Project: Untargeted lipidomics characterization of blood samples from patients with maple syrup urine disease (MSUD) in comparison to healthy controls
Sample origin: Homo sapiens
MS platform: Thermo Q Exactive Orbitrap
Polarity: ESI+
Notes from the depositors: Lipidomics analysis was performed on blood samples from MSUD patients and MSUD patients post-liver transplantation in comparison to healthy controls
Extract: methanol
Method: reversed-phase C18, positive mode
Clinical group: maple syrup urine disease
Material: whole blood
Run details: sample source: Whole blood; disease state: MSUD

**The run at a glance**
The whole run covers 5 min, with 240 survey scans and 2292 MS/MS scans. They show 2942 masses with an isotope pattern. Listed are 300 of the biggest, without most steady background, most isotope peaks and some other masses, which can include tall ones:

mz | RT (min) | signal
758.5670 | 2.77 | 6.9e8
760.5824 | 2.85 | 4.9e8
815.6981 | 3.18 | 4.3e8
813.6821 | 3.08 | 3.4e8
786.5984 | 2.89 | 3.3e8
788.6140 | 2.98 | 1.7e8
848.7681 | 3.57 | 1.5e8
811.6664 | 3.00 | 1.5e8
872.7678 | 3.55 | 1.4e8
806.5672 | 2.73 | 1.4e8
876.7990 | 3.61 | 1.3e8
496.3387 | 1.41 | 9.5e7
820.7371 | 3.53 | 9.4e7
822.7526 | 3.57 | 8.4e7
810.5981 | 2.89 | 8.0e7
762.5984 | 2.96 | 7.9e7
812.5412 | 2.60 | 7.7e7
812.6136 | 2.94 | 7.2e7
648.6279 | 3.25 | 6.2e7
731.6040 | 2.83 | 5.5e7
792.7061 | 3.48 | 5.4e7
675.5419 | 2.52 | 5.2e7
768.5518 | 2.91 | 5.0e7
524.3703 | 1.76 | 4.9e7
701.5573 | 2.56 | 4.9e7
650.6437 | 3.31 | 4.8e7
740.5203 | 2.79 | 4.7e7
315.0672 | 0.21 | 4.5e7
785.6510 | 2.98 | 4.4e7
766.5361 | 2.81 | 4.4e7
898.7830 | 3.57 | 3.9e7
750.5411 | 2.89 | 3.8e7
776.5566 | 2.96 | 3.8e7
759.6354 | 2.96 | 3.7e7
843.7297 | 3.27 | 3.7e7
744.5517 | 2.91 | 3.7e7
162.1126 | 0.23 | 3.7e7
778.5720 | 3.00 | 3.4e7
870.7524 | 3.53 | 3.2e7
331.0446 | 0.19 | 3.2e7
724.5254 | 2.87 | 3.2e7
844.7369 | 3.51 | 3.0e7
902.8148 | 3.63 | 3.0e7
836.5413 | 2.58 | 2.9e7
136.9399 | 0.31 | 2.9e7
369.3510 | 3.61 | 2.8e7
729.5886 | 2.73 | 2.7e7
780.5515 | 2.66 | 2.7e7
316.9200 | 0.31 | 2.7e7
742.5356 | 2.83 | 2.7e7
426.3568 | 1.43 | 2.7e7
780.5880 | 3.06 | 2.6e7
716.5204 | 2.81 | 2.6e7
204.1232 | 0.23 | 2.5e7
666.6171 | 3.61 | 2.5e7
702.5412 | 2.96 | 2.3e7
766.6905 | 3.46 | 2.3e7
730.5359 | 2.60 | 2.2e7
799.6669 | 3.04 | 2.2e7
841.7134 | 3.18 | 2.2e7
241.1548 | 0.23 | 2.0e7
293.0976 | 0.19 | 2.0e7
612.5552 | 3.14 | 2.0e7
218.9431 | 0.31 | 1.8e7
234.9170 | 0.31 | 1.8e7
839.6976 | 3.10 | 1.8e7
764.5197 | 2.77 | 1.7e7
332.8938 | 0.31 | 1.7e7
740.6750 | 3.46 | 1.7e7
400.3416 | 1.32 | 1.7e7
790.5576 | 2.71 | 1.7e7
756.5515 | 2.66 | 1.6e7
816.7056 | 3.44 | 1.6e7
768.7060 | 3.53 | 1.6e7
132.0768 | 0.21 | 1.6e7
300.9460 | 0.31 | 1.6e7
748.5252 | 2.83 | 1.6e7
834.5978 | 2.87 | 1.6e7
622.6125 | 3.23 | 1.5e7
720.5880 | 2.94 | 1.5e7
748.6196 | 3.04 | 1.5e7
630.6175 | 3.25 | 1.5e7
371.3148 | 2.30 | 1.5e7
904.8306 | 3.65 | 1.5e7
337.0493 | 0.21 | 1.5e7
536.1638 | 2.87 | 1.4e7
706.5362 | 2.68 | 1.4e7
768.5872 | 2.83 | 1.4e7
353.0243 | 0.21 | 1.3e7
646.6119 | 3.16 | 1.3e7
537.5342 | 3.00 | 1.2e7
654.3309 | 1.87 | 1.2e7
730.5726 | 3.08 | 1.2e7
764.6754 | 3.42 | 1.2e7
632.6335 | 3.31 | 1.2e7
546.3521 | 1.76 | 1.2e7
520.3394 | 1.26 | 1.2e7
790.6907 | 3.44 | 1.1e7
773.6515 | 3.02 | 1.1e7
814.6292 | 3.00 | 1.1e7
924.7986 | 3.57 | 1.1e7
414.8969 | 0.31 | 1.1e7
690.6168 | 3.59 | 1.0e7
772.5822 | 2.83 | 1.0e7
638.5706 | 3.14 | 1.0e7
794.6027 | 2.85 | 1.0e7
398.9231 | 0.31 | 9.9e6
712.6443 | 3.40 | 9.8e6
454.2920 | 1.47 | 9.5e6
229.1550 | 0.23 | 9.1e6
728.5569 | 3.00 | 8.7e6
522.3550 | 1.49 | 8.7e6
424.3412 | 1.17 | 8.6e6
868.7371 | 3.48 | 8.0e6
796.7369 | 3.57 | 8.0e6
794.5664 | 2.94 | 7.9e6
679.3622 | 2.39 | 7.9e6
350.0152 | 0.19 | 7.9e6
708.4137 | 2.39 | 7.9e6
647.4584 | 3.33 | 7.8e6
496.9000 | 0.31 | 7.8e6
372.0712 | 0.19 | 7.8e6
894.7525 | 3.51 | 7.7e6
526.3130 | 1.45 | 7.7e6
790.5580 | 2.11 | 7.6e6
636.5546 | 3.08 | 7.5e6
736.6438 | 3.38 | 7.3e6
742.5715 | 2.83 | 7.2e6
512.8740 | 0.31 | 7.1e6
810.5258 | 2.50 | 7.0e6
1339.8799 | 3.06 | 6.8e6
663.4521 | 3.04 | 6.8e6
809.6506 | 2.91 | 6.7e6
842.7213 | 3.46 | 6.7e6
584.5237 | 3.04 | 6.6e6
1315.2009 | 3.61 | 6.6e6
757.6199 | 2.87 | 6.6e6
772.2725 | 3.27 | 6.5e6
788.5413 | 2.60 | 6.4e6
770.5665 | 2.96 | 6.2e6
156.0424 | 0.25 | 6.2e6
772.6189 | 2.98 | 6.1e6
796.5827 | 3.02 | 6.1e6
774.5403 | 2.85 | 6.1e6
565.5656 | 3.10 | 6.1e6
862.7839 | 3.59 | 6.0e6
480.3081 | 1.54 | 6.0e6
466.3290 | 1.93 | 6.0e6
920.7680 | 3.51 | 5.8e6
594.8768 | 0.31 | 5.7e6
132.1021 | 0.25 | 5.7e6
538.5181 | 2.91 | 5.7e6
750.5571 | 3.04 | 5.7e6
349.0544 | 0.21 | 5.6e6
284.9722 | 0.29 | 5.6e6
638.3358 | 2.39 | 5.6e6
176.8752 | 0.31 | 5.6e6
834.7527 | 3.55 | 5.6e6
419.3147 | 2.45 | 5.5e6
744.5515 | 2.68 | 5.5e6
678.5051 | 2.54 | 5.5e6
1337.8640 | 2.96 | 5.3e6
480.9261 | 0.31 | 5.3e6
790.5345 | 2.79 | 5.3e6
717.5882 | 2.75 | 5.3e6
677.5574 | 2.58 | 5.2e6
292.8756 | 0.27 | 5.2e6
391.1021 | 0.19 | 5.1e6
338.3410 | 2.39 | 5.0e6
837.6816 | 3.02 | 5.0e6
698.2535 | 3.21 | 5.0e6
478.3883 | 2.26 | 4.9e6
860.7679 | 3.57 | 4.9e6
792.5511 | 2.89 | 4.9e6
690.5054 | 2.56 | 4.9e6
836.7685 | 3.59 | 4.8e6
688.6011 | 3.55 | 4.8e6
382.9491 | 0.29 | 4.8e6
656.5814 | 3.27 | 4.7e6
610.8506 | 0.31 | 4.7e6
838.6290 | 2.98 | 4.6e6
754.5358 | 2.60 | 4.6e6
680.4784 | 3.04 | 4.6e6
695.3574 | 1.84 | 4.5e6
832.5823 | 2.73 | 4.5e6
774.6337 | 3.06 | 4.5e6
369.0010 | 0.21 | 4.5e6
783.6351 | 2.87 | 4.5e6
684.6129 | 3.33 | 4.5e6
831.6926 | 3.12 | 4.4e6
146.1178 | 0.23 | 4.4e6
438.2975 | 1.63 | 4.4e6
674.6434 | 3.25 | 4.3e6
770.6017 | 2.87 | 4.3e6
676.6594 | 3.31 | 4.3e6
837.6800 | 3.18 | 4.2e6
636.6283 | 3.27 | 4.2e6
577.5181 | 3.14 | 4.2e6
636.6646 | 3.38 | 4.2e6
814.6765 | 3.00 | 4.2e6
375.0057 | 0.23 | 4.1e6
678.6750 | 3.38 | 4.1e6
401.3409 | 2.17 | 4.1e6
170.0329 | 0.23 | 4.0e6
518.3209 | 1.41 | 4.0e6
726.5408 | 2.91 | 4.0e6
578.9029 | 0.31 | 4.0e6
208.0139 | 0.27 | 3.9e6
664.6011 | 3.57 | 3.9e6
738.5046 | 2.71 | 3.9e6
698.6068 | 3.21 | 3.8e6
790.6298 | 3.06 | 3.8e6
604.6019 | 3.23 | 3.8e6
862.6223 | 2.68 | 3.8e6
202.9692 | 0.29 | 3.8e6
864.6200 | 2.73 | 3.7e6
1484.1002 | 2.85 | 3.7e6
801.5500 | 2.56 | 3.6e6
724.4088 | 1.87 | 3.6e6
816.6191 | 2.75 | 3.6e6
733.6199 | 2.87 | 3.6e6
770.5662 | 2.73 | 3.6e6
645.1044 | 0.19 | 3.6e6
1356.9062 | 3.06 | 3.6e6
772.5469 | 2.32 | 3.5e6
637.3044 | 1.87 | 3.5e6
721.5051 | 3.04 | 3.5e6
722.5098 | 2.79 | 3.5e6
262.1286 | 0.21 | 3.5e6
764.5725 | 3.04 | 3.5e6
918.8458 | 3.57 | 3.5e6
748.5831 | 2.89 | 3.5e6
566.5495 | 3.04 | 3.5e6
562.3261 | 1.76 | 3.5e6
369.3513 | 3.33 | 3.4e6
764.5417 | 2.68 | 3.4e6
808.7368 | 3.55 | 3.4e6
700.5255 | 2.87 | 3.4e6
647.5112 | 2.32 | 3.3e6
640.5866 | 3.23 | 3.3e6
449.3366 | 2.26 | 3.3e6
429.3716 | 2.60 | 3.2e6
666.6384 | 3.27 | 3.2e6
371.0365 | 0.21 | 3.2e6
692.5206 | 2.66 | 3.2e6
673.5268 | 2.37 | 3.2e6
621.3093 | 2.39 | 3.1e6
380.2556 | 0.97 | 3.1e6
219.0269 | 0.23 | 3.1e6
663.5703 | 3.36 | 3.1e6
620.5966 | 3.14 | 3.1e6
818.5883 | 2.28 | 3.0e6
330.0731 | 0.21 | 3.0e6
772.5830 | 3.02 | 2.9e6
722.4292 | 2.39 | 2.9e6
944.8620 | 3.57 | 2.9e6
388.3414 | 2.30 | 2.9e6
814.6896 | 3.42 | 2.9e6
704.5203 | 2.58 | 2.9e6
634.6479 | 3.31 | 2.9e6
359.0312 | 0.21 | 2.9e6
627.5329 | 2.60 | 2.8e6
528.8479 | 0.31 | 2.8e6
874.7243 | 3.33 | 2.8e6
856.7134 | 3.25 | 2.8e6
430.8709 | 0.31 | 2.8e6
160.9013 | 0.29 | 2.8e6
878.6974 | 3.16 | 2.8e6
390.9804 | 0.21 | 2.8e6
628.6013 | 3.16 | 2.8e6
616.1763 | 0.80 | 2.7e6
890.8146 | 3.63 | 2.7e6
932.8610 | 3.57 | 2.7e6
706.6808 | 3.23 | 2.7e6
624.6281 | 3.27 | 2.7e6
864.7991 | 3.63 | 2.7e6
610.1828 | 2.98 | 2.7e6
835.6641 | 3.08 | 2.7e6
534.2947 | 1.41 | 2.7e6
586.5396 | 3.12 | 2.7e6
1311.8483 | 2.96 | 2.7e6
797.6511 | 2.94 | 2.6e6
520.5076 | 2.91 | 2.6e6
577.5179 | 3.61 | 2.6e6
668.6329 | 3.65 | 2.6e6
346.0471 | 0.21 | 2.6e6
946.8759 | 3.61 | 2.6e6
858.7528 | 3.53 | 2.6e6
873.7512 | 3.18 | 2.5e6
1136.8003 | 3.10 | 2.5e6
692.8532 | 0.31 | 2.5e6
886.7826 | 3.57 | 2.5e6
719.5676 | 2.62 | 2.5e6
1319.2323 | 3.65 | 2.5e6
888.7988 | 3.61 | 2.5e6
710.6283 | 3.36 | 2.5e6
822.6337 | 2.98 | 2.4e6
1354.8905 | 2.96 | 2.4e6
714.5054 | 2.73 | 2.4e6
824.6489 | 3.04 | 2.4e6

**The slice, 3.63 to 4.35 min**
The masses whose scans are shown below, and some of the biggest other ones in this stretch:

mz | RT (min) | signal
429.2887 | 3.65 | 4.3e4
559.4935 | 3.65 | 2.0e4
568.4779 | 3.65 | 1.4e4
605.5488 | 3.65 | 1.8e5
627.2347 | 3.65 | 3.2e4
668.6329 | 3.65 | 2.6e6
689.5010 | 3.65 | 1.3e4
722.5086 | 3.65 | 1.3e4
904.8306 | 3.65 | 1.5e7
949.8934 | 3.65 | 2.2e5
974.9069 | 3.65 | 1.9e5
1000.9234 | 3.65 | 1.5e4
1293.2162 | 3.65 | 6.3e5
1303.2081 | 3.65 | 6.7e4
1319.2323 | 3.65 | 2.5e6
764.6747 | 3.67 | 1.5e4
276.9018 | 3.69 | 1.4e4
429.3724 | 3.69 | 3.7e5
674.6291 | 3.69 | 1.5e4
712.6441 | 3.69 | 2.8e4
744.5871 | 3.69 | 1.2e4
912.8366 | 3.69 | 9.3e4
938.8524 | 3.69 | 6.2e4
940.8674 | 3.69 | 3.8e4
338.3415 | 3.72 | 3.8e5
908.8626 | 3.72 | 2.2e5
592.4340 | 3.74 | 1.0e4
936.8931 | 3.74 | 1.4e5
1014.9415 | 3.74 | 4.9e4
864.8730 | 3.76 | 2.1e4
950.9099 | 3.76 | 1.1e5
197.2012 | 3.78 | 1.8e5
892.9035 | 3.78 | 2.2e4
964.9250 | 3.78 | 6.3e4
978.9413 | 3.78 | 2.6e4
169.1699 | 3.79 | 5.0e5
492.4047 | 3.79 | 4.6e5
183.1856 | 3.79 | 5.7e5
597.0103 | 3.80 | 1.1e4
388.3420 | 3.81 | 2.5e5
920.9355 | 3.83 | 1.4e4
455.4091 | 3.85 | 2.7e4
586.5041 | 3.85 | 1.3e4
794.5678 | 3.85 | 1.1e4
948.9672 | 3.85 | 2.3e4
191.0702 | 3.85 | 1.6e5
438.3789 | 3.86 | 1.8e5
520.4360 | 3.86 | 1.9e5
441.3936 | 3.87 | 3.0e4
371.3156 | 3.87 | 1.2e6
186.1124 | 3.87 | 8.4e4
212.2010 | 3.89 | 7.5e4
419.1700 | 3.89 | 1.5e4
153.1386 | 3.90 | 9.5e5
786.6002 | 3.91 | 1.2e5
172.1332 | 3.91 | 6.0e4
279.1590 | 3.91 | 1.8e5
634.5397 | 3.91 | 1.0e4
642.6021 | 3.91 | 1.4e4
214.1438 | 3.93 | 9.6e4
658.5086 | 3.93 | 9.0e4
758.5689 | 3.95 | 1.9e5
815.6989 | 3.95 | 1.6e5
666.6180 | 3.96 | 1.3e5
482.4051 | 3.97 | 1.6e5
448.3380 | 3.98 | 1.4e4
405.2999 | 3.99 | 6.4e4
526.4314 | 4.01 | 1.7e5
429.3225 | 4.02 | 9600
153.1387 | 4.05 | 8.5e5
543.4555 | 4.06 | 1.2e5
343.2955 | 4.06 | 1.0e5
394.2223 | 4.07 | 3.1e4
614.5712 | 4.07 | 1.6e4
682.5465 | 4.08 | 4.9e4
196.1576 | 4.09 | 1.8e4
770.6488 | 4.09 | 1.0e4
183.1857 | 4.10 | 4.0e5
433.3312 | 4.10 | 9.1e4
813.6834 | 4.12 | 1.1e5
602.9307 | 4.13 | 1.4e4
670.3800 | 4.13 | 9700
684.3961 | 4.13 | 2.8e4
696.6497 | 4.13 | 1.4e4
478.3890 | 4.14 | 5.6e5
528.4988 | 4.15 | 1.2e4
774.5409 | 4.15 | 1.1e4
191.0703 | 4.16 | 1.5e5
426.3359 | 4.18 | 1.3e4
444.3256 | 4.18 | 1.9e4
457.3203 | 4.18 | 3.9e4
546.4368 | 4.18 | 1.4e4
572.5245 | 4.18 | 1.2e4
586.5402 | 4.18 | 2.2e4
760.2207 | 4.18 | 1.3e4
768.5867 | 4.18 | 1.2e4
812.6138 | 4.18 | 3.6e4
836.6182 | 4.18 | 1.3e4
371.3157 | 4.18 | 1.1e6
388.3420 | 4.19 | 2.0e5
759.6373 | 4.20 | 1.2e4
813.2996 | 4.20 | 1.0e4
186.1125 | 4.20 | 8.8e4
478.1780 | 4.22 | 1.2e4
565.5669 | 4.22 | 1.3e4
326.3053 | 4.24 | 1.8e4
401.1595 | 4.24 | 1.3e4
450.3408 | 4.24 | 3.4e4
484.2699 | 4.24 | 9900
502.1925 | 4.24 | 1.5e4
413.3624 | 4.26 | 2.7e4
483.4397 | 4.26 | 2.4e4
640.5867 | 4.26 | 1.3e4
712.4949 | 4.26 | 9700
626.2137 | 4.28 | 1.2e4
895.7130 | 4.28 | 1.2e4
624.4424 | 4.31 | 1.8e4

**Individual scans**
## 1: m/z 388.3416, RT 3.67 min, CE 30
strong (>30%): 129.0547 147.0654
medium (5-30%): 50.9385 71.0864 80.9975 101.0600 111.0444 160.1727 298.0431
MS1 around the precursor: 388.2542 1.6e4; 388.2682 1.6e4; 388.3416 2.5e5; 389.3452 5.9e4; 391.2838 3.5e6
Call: Composition C22H46NO4+; not identified further. Class: Fatty Acyls.
Annotated peaks: 71.0864 = C5H11+ | 80.9975 = C4HO2+ | 101.0600 = C5H9O2+ | 111.0444 = C6H7O2+ | 129.0547 = C6H9O3+ | 147.0654 = C6H11O4+

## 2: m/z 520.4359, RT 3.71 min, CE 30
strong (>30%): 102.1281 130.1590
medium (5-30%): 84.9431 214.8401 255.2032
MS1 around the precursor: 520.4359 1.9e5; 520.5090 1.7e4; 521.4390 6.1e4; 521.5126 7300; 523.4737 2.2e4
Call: Ranked ion formulas (unconfirmed): C32H58NO4+, score 0.71. Under C32H58NO4+: fragments: 130.1590 C8H20N+, 102.1281 C6H16N+.

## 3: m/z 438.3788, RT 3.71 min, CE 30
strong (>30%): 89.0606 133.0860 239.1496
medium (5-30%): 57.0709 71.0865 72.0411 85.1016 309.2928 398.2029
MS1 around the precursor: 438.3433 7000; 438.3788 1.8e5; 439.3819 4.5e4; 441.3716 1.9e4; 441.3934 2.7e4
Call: Ion C23H52NO6+, likely [M+NH4]+ of C23H48O6; structure open. Class: Organooxygen compounds.
Annotated peaks: 57.0709 = C4H9+ | 71.0865 = C5H11+ | 85.1016 = C6H13+ | 239.1496 = C10H23O6+
Candidates for C23H48O6 [M+NH4]+, with the chance of each: 0.13 2-[2-[2-[2-(2-tridecoxyethoxy)ethoxy]ethoxy]ethoxy]ethanol, CCCCCCCCCCCCCOCCOCCOCCOCCOCCO | 0.08 CCCCCCCCCCCC(C)OCCOCCOCCOCCOCCO (in silico) | 0.03 CCCCCCCC(CCCCC)OCCOCCOCCOCCOCCO | 0.76 none of these

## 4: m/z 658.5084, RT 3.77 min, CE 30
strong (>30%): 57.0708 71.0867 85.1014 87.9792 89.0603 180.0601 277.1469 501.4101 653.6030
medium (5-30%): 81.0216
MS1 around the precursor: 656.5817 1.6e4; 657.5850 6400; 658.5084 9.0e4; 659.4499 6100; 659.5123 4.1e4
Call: Ion formula probably C33H72NO11+.
Annotated peaks: 57.0708 = C4H9+ | 71.0867 = C5H11+ | 85.1014 = C6H13+ | 89.0603 = C4H9O2+

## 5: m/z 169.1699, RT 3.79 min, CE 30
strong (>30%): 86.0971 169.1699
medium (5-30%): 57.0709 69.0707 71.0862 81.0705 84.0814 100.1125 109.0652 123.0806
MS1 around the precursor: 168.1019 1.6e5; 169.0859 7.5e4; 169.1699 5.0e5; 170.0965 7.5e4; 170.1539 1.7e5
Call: Ion C10H21N2+, likely [M+H]+ of C10H20N2; structure open.
Annotated peaks: 57.0709 = C4H9+ | 69.0707 = C5H9+ | 71.0862 = C5H11+ (C5H10N2 lost) | 81.0705 = C6H9+ (C4H12N2 lost) | 84.0814 = C5H10N+ (C5H11N lost) | 86.0971 = C5H12N+ (C5H9N lost) | 100.1125 = C6H14N+ (C4H7N lost) | 169.1699 = C10H21N2+ precursor

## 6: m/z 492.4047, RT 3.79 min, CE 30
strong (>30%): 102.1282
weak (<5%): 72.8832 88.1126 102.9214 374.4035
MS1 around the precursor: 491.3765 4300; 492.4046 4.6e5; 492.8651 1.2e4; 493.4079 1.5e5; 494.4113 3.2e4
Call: Ion formula probably C30H54NO4+.
Annotated peaks: 102.1282 = C6H16N+

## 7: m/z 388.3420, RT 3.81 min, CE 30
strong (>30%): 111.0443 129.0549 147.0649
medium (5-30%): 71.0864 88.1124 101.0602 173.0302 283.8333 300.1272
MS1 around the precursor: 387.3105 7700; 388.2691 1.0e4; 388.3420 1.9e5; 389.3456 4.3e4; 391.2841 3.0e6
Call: [M+NH4]+ of C22H42O4, probably Di(2-ethylhexyl) adipate, CCCCC(CC)COC(=O)CCCCC(=O)OCC(CC)CCCC. Class: Fatty Acyls.
Annotated peaks: 71.0864 = C5H11+ | 101.0602 = C5H9O2+ | 111.0443 = C6H7O2+ | 129.0549 = C6H9O3+
Candidates for C22H42O4 [M+NH4]+, with the chance of each: 0.90 Di(2-ethylhexyl) adipate, CCCCC(CC)COC(=O)CCCCC(=O)OCC(CC)CCCC | 0.10 none of these

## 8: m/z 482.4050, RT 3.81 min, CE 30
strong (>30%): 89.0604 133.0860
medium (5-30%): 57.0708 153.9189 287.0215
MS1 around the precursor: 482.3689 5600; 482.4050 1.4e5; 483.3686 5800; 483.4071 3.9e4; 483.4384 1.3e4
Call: Ion C25H56NO7+, likely [M+NH4]+ of C25H52O7; structure open. Class: Organooxygen compounds. This scan alone may not settle the call.
Annotated peaks: 57.0708 = C4H9+

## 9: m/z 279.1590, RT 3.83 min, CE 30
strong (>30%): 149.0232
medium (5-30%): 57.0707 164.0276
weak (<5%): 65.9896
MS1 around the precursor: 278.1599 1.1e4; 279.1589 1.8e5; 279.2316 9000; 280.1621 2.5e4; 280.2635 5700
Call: Composition C16H23O4+; not identified further. Class: Benzene and substituted derivatives. This scan alone may not settle the call.
Annotated peaks: 57.0707 = C4H9+ | 149.0232 = C8H5O3+

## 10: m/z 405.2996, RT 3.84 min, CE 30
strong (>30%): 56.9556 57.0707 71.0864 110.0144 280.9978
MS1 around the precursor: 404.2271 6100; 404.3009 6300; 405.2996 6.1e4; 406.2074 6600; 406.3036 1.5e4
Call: Ion formula probably C25H41O4+.
Annotated peaks: 57.0707 = C4H9+ | 71.0864 = C5H11+
Candidates for C25H40O4 [M+H]+, with the chance of each: 0.24 CC(C)CCCCCCOC(=O)c1ccccc1C(=O)OCCCCCC(C)C | 0.76 none of these

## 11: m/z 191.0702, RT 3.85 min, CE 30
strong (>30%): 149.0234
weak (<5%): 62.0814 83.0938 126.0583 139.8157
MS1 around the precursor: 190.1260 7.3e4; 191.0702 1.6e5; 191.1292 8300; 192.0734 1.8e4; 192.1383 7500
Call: Ion formula probably C11H11O3+.
Annotated peaks: 149.0234 = C8H5O3+ (C3H6 lost)

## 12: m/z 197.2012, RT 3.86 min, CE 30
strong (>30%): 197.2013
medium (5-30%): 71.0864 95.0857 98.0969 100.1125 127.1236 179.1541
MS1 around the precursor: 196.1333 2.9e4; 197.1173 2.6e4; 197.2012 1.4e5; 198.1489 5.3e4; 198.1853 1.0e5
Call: Ion formula probably C12H25N2+.
Annotated peaks: 71.0864 = C5H11+ | 95.0857 = C7H11+ | 98.0969 = C6H12N+ (C6H13N lost) | 100.1125 = C6H14N+ (C6H11N lost) | 127.1236 = C7H15N2+ (C5H10 lost) | 197.2013 = C12H25N2+ precursor

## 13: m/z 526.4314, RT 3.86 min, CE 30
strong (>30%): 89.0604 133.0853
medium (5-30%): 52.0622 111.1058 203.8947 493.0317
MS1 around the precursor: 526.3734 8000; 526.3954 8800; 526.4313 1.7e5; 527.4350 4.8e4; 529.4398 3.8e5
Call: Composition C27H60NO8+; not identified further. This scan alone may not settle the call.

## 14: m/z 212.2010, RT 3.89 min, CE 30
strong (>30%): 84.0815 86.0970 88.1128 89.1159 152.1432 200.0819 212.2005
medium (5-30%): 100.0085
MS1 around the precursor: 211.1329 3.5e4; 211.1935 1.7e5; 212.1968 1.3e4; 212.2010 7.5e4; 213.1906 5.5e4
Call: Unassigned.

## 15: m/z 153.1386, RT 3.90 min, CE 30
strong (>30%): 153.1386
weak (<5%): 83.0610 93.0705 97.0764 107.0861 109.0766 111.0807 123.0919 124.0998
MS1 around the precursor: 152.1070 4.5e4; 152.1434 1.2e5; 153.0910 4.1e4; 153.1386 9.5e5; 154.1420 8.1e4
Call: Composition C9H17N2+; not identified further.
Annotated peaks: 83.0610 = C4H7N2+ (C5H10 lost) | 93.0705 = C7H9+ (C2H8N2 lost) | 97.0764 = C5H9N2+ (C4H8 lost) | 107.0861 = C8H11+ (CH6N2 lost) | 109.0766 = C6H9N2+ (C3H8 lost) | 123.0919 = C7H11N2+ (C2H6 lost) | 153.1386 = C9H17N2+ precursor

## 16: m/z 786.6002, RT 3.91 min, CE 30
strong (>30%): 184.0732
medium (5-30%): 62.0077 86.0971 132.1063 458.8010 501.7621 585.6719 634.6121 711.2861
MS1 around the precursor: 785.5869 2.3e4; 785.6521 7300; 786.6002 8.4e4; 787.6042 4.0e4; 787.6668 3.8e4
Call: Fragments are those of a phosphatidylcholine. Mass fits PC 36:2, C44H84NO8P, as [M+H]+.
Annotated peaks: 86.0971 = C5H12N+ | 184.0732 = C5H15NO4P+

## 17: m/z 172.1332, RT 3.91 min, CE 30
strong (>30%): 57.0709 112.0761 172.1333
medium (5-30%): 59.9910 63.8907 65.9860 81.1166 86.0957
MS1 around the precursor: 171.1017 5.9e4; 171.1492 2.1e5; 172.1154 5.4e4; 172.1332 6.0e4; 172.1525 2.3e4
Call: Composition C9H18NO2+; not identified further.
Annotated peaks: 57.0709 = C4H9+ | 112.0761 = C6H10NO+ (C3H8O lost) | 172.1333 = C9H18NO2+ precursor

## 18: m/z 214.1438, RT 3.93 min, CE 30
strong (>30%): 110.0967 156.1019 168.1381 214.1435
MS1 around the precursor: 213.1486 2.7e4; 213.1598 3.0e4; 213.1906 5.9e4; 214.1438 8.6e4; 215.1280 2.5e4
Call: Ion C11H20NO3+, likely [M+H]+ of C11H19NO3; structure open. Class: Carboxylic acids and derivatives.
Annotated peaks: 110.0967 = C7H12N+ | 156.1019 = C8H14NO2+ (C3H6O lost) | 168.1381 = C10H18NO+ (CH2O2 lost) | 214.1435 = C11H20NO3+ precursor
Candidates for C11H19NO3 [M+H]+, with the chance of each: 0.14 CC(=O)CC(C)NC1(C(=O)O)CCCC1 (in silico) | 0.03 CC(=O)CCNC1(C(=O)O)CCCCC1 (in silico) | 0.83 none of these

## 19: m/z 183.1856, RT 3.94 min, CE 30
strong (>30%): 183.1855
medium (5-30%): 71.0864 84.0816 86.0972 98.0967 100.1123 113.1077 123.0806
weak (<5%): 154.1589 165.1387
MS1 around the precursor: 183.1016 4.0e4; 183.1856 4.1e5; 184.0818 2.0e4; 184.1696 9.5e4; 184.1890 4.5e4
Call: Composition C11H23N2+; not identified further.
Annotated peaks: 71.0864 = C5H11+ | 84.0816 = C5H10N+ (C6H13N lost) | 86.0972 = C5H12N+ (C6H11N lost) | 98.0967 = C6H12N+ (C5H11N lost) | 100.1123 = C6H14N+ (C5H9N lost) | 113.1077 = C6H13N2+ (C5H10 lost) | 154.1589 = C10H20N+ (CH3N lost) | 183.1855 = C11H23N2+ precursor
Candidates for C11H22N2 [M+H]+, with the chance of each: 0.10 N,N'-dipentylmethanediimine, CCCCCN=C=NCCCCC | 0.90 none of these

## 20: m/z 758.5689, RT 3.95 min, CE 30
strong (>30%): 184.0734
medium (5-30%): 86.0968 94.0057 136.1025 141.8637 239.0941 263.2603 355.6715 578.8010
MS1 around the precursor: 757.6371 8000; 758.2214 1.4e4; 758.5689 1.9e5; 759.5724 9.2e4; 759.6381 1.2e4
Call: [M+H]+ of PC 34:2, C42H80NO8P (rule-based lipid annotation).
Annotated peaks: 86.0968 = C5H12N+ | 184.0734 = C5H15NO4P+

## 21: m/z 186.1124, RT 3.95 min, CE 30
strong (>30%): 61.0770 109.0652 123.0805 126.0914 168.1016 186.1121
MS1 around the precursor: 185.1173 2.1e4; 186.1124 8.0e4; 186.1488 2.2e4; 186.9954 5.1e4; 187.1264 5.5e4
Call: Composition C9H16NO3+; not identified further.
Annotated peaks: 109.0652 = C7H9O+ (C2H7NO2 lost) | 123.0805 = C8H11O+ (CH5NO2 lost) | 126.0914 = C7H12NO+ (C2H4O2 lost) | 186.1121 = C9H16NO3+ precursor
Candidates for C9H15NO3 [M+H]+, with the chance of each: 0.27 CC(=O)NC1C(C)OC=CC1(C)O | 0.73 none of these

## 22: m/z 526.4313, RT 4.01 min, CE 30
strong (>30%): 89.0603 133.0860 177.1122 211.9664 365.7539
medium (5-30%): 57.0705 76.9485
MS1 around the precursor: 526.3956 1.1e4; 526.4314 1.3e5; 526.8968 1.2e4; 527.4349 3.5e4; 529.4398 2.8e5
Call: Ion C27H60NO8+, likely [M+NH4]+ of C27H56O8; structure open. Class: Organooxygen compounds.
Annotated peaks: 57.0705 = C4H9+
Candidates for C27H56O8 [M+NH4]+, with the chance of each: 0.60 CCCCCCCCCCCCCOCCOCCOCCOCCOCCOCCOCCO | 0.04 CC(C)CCCCCCCCCCOCCOCCOCCOCCOCCOCCOCCO | 0.36 none of these

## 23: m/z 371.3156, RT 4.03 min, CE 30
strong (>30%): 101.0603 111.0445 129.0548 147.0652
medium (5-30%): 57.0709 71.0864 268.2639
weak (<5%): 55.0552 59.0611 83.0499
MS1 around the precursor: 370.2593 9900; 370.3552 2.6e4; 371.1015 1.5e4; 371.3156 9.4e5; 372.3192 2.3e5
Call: [M+H]+, C22H42O4, C(=O)(CCCCC(=O)OCC(CC)CCCC)OCC(CC)CCCC, Di(2-ethylhexyl) adipate [level 2]. Compound class: Lipids and lipid-like molecules > Fatty Acyls.
Annotated peaks: 55.0552 = C4H7+ | 57.0709 = C4H9+ | 71.0864 = C5H11+ | 83.0499 = C5H7O+ | 101.0603 = C5H9O2+ | 111.0445 = C6H7O2+ | 129.0548 = C6H9O3+ | 147.0652 = C6H11O4+

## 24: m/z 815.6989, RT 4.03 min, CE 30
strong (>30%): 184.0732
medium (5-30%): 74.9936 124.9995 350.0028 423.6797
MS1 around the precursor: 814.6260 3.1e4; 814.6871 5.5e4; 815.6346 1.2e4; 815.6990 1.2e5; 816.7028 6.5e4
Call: Lipid: SM 42:1;O2 (C47H95N2O6P, [M+H]+).

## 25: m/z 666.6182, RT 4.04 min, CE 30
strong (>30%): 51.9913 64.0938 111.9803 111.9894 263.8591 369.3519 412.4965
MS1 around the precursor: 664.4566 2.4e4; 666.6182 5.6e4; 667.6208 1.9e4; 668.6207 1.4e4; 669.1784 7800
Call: Fragments are those of a cholesteryl ester. Mass fits CE 18:2, C45H76O2, as [M+NH4]+.
Annotated peaks: 369.3519 = C27H45+

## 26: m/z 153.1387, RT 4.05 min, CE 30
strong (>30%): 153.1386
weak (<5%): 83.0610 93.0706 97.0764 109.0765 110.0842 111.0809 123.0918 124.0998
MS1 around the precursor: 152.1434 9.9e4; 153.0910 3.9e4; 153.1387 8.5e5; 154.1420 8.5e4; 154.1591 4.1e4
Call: Composition C9H17N2+; not identified further.
Annotated peaks: 83.0610 = C4H7N2+ (C5H10 lost) | 93.0706 = C7H9+ (C2H8N2 lost) | 97.0764 = C5H9N2+ (C4H8 lost) | 109.0765 = C6H9N2+ (C3H8 lost) | 123.0918 = C7H11N2+ (C2H6 lost) | 153.1386 = C9H17N2+ precursor

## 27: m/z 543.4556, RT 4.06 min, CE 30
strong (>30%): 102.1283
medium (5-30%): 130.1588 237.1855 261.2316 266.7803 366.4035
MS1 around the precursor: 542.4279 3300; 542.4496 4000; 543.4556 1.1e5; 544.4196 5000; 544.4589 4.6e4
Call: Composition C27H63N2O8+; not identified further. This ion alone may not settle the call.
Annotated peaks: 102.1283 = C6H16N+ | 130.1588 = C8H20N+ | 237.1855 = C15H25O2+

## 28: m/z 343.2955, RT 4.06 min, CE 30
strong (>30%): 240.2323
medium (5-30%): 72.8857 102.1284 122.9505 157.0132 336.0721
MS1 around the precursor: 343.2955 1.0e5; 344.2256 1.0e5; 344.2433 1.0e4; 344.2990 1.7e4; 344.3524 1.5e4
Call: Composition C19H39N2O3+; not identified further. Class: Carboxylic acids and derivatives.
Annotated peaks: 102.1284 = C6H16N+ | 240.2323 = C15H30NO+

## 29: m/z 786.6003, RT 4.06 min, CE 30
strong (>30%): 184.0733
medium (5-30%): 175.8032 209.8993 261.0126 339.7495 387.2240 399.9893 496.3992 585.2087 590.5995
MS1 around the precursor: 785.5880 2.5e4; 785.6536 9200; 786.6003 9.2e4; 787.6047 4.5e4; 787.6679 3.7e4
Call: Fragments are those of a phosphatidylcholine. Mass fits PC 36:2, C44H84NO8P, as [M+H]+.
Annotated peaks: 184.0733 = C5H15NO4P+

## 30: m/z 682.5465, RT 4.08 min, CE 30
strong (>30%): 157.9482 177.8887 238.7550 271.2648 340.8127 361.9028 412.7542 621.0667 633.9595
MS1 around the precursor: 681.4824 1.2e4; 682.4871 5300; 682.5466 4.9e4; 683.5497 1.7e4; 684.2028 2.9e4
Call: Reads as inorganic or metal-containing ion.

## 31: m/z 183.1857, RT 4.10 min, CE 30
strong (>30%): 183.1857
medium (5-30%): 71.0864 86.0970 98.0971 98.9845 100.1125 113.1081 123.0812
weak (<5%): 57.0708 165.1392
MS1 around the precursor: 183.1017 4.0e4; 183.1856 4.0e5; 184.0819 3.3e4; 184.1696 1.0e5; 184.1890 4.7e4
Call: Composition C11H23N2+; not identified further.
Annotated peaks: 57.0708 = C4H9+ | 71.0864 = C5H11+ | 86.0970 = C5H12N+ (C6H11N lost) | 98.0971 = C6H12N+ (C5H11N lost) | 100.1125 = C6H14N+ (C5H9N lost) | 113.1081 = C6H13N2+ (C5H10 lost) | 183.1857 = C11H23N2+ precursor
Candidates for C11H22N2 [M+H]+, with the chance of each: 0.10 N,N'-dipentylmethanediimine, CCCCCN=C=NCCCCC | 0.90 none of these

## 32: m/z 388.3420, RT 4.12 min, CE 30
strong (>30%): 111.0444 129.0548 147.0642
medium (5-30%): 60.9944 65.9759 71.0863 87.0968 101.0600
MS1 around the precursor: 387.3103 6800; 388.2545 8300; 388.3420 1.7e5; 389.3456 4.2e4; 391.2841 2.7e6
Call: [M+NH4]+ of C22H42O4: Di(2-ethylhexyl) adipate, CCCCC(CC)COC(=O)CCCCC(=O)OCC(CC)CCCC. Class: Fatty Acyls.
Annotated peaks: 71.0863 = C5H11+ | 101.0600 = C5H9O2+ | 111.0444 = C6H7O2+ | 129.0548 = C6H9O3+
Candidates for C22H42O4 [M+NH4]+, with the chance of each: 0.90 Di(2-ethylhexyl) adipate, CCCCC(CC)COC(=O)CCCCC(=O)OCC(CC)CCCC | 0.10 none of these

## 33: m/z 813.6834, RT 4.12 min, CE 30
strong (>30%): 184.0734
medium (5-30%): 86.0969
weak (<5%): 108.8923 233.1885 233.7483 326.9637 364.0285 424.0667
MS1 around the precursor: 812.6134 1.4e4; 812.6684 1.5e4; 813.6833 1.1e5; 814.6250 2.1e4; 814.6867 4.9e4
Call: SM 42:2;O2, C47H93N2O6P, [M+H]+; sphingomyelin by its class-specific fragments.
Annotated peaks: 86.0969 = C5H12N+ | 184.0734 = C5H15NO4P+

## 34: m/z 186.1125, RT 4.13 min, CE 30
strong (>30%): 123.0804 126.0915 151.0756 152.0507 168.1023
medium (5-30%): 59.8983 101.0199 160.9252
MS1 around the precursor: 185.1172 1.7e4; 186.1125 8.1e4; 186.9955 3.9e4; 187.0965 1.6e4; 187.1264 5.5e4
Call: Composition C9H16NO3+; not identified further.
Annotated peaks: 123.0804 = C8H11O+ (CH5NO2 lost) | 126.0915 = C7H12NO+ (C2H4O2 lost) | 151.0756 = C9H11O2+ (H2O + NH3 lost) | 168.1023 = C9H14NO2+ (H2O lost)

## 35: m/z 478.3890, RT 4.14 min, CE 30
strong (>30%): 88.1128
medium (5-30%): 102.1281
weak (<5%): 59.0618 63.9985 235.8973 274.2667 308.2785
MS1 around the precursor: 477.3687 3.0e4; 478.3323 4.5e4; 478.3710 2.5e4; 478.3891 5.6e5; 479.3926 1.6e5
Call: Composition C29H52NO4+; not identified further.
Annotated peaks: 88.1128 = C5H14N+ | 102.1281 = C6H16N+

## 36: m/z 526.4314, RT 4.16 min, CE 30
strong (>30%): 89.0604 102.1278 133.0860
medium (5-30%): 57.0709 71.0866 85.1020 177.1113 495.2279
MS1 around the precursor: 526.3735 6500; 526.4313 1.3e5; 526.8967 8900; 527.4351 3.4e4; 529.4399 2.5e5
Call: Composition C27H60NO8+; not identified further. Class: Organooxygen compounds.
Annotated peaks: 57.0709 = C4H9+ | 71.0866 = C5H11+ | 85.1020 = C6H13+

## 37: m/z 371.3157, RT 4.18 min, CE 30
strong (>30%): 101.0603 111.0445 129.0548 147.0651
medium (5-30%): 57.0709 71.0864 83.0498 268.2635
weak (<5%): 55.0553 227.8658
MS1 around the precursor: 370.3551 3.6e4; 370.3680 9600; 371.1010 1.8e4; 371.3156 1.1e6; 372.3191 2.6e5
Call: Level 2: Di(2-ethylhexyl) adipate | C22H42O4 | [M+H]+ | CCCCC(CC)COC(=O)CCCCC(=O)OCC(CC)CCCC. Class: Lipids and lipid-like molecules > Fatty Acyls.
Annotated peaks: 55.0553 = C4H7+ | 57.0709 = C4H9+ | 71.0864 = C5H11+ | 83.0498 = C5H7O+ | 101.0603 = C5H9O2+ | 111.0445 = C6H7O2+ | 129.0548 = C6H9O3+ | 147.0651 = C6H11O4+

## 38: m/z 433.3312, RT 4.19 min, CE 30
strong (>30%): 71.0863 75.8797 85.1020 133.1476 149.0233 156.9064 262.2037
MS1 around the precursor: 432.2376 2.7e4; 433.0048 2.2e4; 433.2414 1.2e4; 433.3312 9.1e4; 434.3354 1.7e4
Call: Composition C27H45O4+; not identified further. Class: Benzene and substituted derivatives.
Annotated peaks: 71.0863 = C5H11+ | 85.1020 = C6H13+ | 149.0233 = C8H5O3+
Candidates for C27H44O4 [M+H]+, with the chance of each: 0.16 CC(C)CCCCCCCOC(=O)c1ccccc1C(=O)OCCCCCCC(C)C | 0.11 2-O-decyl 1-O-nonyl benzene-1,2-dicarboxylate, CCCCCCCCCCOC(=O)c1ccccc1C(=O)OCCCCCCCCC | 0.11 CCCCC(CC)COC(=O)c1ccccc1C(=O)OCCCCCCCCC(C)C | 0.06 2-O-(8-methylnonyl) 1-O-nonyl benzene-1,2-dicarboxylate, CCCCCCCCCOC(=O)c1ccccc1C(=O)OCCCCCCCC(C)C | 0.06 CC(C)CCCCCCCCOC(=O)c1ccccc1C(=O)OCCCCCC(C)C | 0.50 none of these

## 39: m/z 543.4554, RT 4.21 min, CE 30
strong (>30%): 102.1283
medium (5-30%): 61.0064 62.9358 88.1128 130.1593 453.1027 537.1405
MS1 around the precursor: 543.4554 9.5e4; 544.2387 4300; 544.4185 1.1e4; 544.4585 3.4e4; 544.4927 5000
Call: Composition C27H63N2O8+; not identified further. This ion alone may not settle the call.
Annotated peaks: 88.1128 = C5H14N+ | 102.1283 = C6H16N+ | 130.1593 = C8H20N+

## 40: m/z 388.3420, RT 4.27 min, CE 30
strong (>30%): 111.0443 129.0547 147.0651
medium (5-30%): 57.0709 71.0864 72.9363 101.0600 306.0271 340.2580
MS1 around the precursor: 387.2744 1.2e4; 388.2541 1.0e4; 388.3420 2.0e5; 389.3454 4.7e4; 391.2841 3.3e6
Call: [M+NH4]+ of C22H42O4: Di(2-ethylhexyl) adipate, CCCCC(CC)COC(=O)CCCCC(=O)OCC(CC)CCCC. Class: Fatty Acyls.
Annotated peaks: 57.0709 = C4H9+ | 71.0864 = C5H11+ | 101.0600 = C5H9O2+ | 111.0443 = C6H7O2+ | 129.0547 = C6H9O3+ | 147.0651 = C6H11O4+
Candidates for C22H42O4 [M+NH4]+, with the chance of each: 0.92 Di(2-ethylhexyl) adipate, CCCCC(CC)COC(=O)CCCCC(=O)OCC(CC)CCCC | 0.08 none of these

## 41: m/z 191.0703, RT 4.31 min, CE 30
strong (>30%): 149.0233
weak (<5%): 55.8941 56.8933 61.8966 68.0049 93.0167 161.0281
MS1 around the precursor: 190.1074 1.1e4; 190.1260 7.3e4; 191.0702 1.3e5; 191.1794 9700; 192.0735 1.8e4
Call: Composition C11H11O3+; not identified further. This scan alone may not settle the call.
Annotated peaks: 149.0233 = C8H5O3+ (C3H6 lost)
Candidates for C11H12O4 [M+H-H2O]+, with the chance of each: 0.36 2-propoxycarbonylbenzoic acid, CCCOC(=O)c1ccccc1C(=O)O | 0.64 none of these

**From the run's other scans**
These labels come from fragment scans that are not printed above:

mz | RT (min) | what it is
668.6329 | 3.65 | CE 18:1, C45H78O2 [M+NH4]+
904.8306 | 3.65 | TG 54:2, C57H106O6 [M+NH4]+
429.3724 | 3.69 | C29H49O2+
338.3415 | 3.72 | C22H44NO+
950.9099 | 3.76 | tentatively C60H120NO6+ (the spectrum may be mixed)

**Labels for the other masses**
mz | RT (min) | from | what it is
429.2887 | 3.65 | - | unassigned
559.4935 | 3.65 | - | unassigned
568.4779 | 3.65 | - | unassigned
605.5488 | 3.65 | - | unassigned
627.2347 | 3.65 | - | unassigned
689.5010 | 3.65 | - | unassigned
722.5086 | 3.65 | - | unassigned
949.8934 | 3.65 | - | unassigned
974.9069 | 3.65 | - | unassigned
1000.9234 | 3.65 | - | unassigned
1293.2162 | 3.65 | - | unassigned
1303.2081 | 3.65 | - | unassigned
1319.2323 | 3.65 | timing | probably [2M+NH4]+ of the molecule that gives 668.6329 (CE 18:1)
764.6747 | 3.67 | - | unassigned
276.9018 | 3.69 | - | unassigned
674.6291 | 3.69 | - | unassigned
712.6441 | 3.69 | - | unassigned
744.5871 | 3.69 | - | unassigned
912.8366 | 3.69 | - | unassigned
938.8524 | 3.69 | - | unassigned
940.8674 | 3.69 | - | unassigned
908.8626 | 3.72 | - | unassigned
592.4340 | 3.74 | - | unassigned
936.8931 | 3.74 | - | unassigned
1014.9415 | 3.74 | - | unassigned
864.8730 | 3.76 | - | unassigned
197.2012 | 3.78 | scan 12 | tentatively C12H25N2+
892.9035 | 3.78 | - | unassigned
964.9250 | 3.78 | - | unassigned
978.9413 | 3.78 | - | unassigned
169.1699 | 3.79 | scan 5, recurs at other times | probably C10H20N2 [M+H]+ (perhaps background, or a peak's tail)
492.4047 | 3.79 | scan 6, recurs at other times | tentatively C30H54NO4+ (perhaps background, or a peak's tail)
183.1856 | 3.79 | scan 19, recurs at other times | C11H23N2+ (perhaps background, or a peak's tail)
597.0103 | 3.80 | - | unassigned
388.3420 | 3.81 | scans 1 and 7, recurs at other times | likely Di(2-ethylhexyl) adipate, C22H42O4 [M+NH4]+, usually a lab contaminant (perhaps background, or a peak's tail)
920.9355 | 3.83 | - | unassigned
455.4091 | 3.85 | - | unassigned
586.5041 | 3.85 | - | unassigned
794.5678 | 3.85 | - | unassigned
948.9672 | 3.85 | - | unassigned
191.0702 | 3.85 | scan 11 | tentatively C11H11O3+
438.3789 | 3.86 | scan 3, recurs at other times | probably C23H48O6 [M+NH4]+ (perhaps background, or a peak's tail)
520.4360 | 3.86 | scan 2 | unassigned
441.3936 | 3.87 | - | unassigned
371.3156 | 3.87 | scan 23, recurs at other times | putatively Di(2-ethylhexyl) adipate, C22H42O4 [M+H]+, usually a lab contaminant (perhaps background, or a peak's tail)
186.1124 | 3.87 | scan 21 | C9H16NO3+
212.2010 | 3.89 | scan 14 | unassigned
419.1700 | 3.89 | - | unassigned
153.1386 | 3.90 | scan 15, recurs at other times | C9H17N2+ (perhaps background, or a peak's tail)
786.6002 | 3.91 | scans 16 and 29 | PC 36:2, C44H84NO8P [M+H]+
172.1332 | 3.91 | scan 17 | C9H18NO2+
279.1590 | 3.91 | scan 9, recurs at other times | probably C16H23O4+ (perhaps background, or a peak's tail)
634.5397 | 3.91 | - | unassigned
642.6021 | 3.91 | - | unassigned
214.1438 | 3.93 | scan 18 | probably C11H19NO3 [M+H]+
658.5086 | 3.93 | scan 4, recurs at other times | tentatively C33H72NO11+ (perhaps background, or a peak's tail)
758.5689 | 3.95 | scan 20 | PC 34:2, C42H80NO8P [M+H]+
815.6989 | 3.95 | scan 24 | SM 42:1;O2, C47H95N2O6P [M+H]+
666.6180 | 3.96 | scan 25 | CE 18:2, C45H76O2 [M+NH4]+
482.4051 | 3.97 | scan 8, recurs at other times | probably C25H52O7 [M+NH4]+ (perhaps background, or a peak's tail)
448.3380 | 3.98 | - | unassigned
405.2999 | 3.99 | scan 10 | tentatively C25H41O4+
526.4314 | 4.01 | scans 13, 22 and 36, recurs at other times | probably C27H56O8 [M+NH4]+ (perhaps background, or a peak's tail)
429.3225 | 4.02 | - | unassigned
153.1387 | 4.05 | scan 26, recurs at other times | C9H17N2+ (perhaps background, or a peak's tail)
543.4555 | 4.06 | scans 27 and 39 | probably C27H63N2O8+
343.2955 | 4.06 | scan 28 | C19H39N2O3+
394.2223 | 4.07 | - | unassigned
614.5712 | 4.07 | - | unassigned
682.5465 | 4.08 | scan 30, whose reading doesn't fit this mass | unassigned
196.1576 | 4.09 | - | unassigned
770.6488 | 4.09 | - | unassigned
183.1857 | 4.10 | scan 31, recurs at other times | C11H23N2+ (perhaps background, or a peak's tail)
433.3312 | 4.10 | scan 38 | C27H45O4+
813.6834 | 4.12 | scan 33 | SM 42:2;O2, C47H93N2O6P [M+H]+
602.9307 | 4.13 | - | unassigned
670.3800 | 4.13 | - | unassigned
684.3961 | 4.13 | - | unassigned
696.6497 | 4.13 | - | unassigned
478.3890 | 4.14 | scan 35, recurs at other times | C29H52NO4+ (perhaps background, or a peak's tail)
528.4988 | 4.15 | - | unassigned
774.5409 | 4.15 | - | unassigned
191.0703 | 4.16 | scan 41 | probably C11H11O3+
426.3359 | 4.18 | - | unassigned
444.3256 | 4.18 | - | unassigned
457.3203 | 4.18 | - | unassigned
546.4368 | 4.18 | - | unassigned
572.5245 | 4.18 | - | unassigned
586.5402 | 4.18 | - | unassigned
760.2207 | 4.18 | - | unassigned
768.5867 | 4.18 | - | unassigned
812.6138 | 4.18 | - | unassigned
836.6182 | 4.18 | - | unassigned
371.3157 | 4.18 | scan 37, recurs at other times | putatively Di(2-ethylhexyl) adipate, C22H42O4 [M+H]+, usually a lab contaminant (perhaps background, or a peak's tail)
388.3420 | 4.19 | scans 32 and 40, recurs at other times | Di(2-ethylhexyl) adipate, C22H42O4 [M+NH4]+, usually a lab contaminant (perhaps background, or a peak's tail)
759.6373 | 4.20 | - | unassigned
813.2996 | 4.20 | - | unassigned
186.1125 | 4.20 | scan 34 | C9H16NO3+
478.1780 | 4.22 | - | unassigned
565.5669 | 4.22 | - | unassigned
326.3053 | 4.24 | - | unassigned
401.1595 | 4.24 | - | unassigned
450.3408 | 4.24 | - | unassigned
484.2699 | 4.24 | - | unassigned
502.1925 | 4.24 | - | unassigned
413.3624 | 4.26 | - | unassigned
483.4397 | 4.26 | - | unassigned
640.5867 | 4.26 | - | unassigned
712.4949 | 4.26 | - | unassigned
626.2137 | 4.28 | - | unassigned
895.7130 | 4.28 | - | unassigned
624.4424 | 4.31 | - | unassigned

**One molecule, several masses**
- At 3.65 min, 2 masses probably come from one molecule, CE 18:1 (C45H78O2): 668.6329 [M+NH4]+ and 1319.2323 [2M+NH4]+.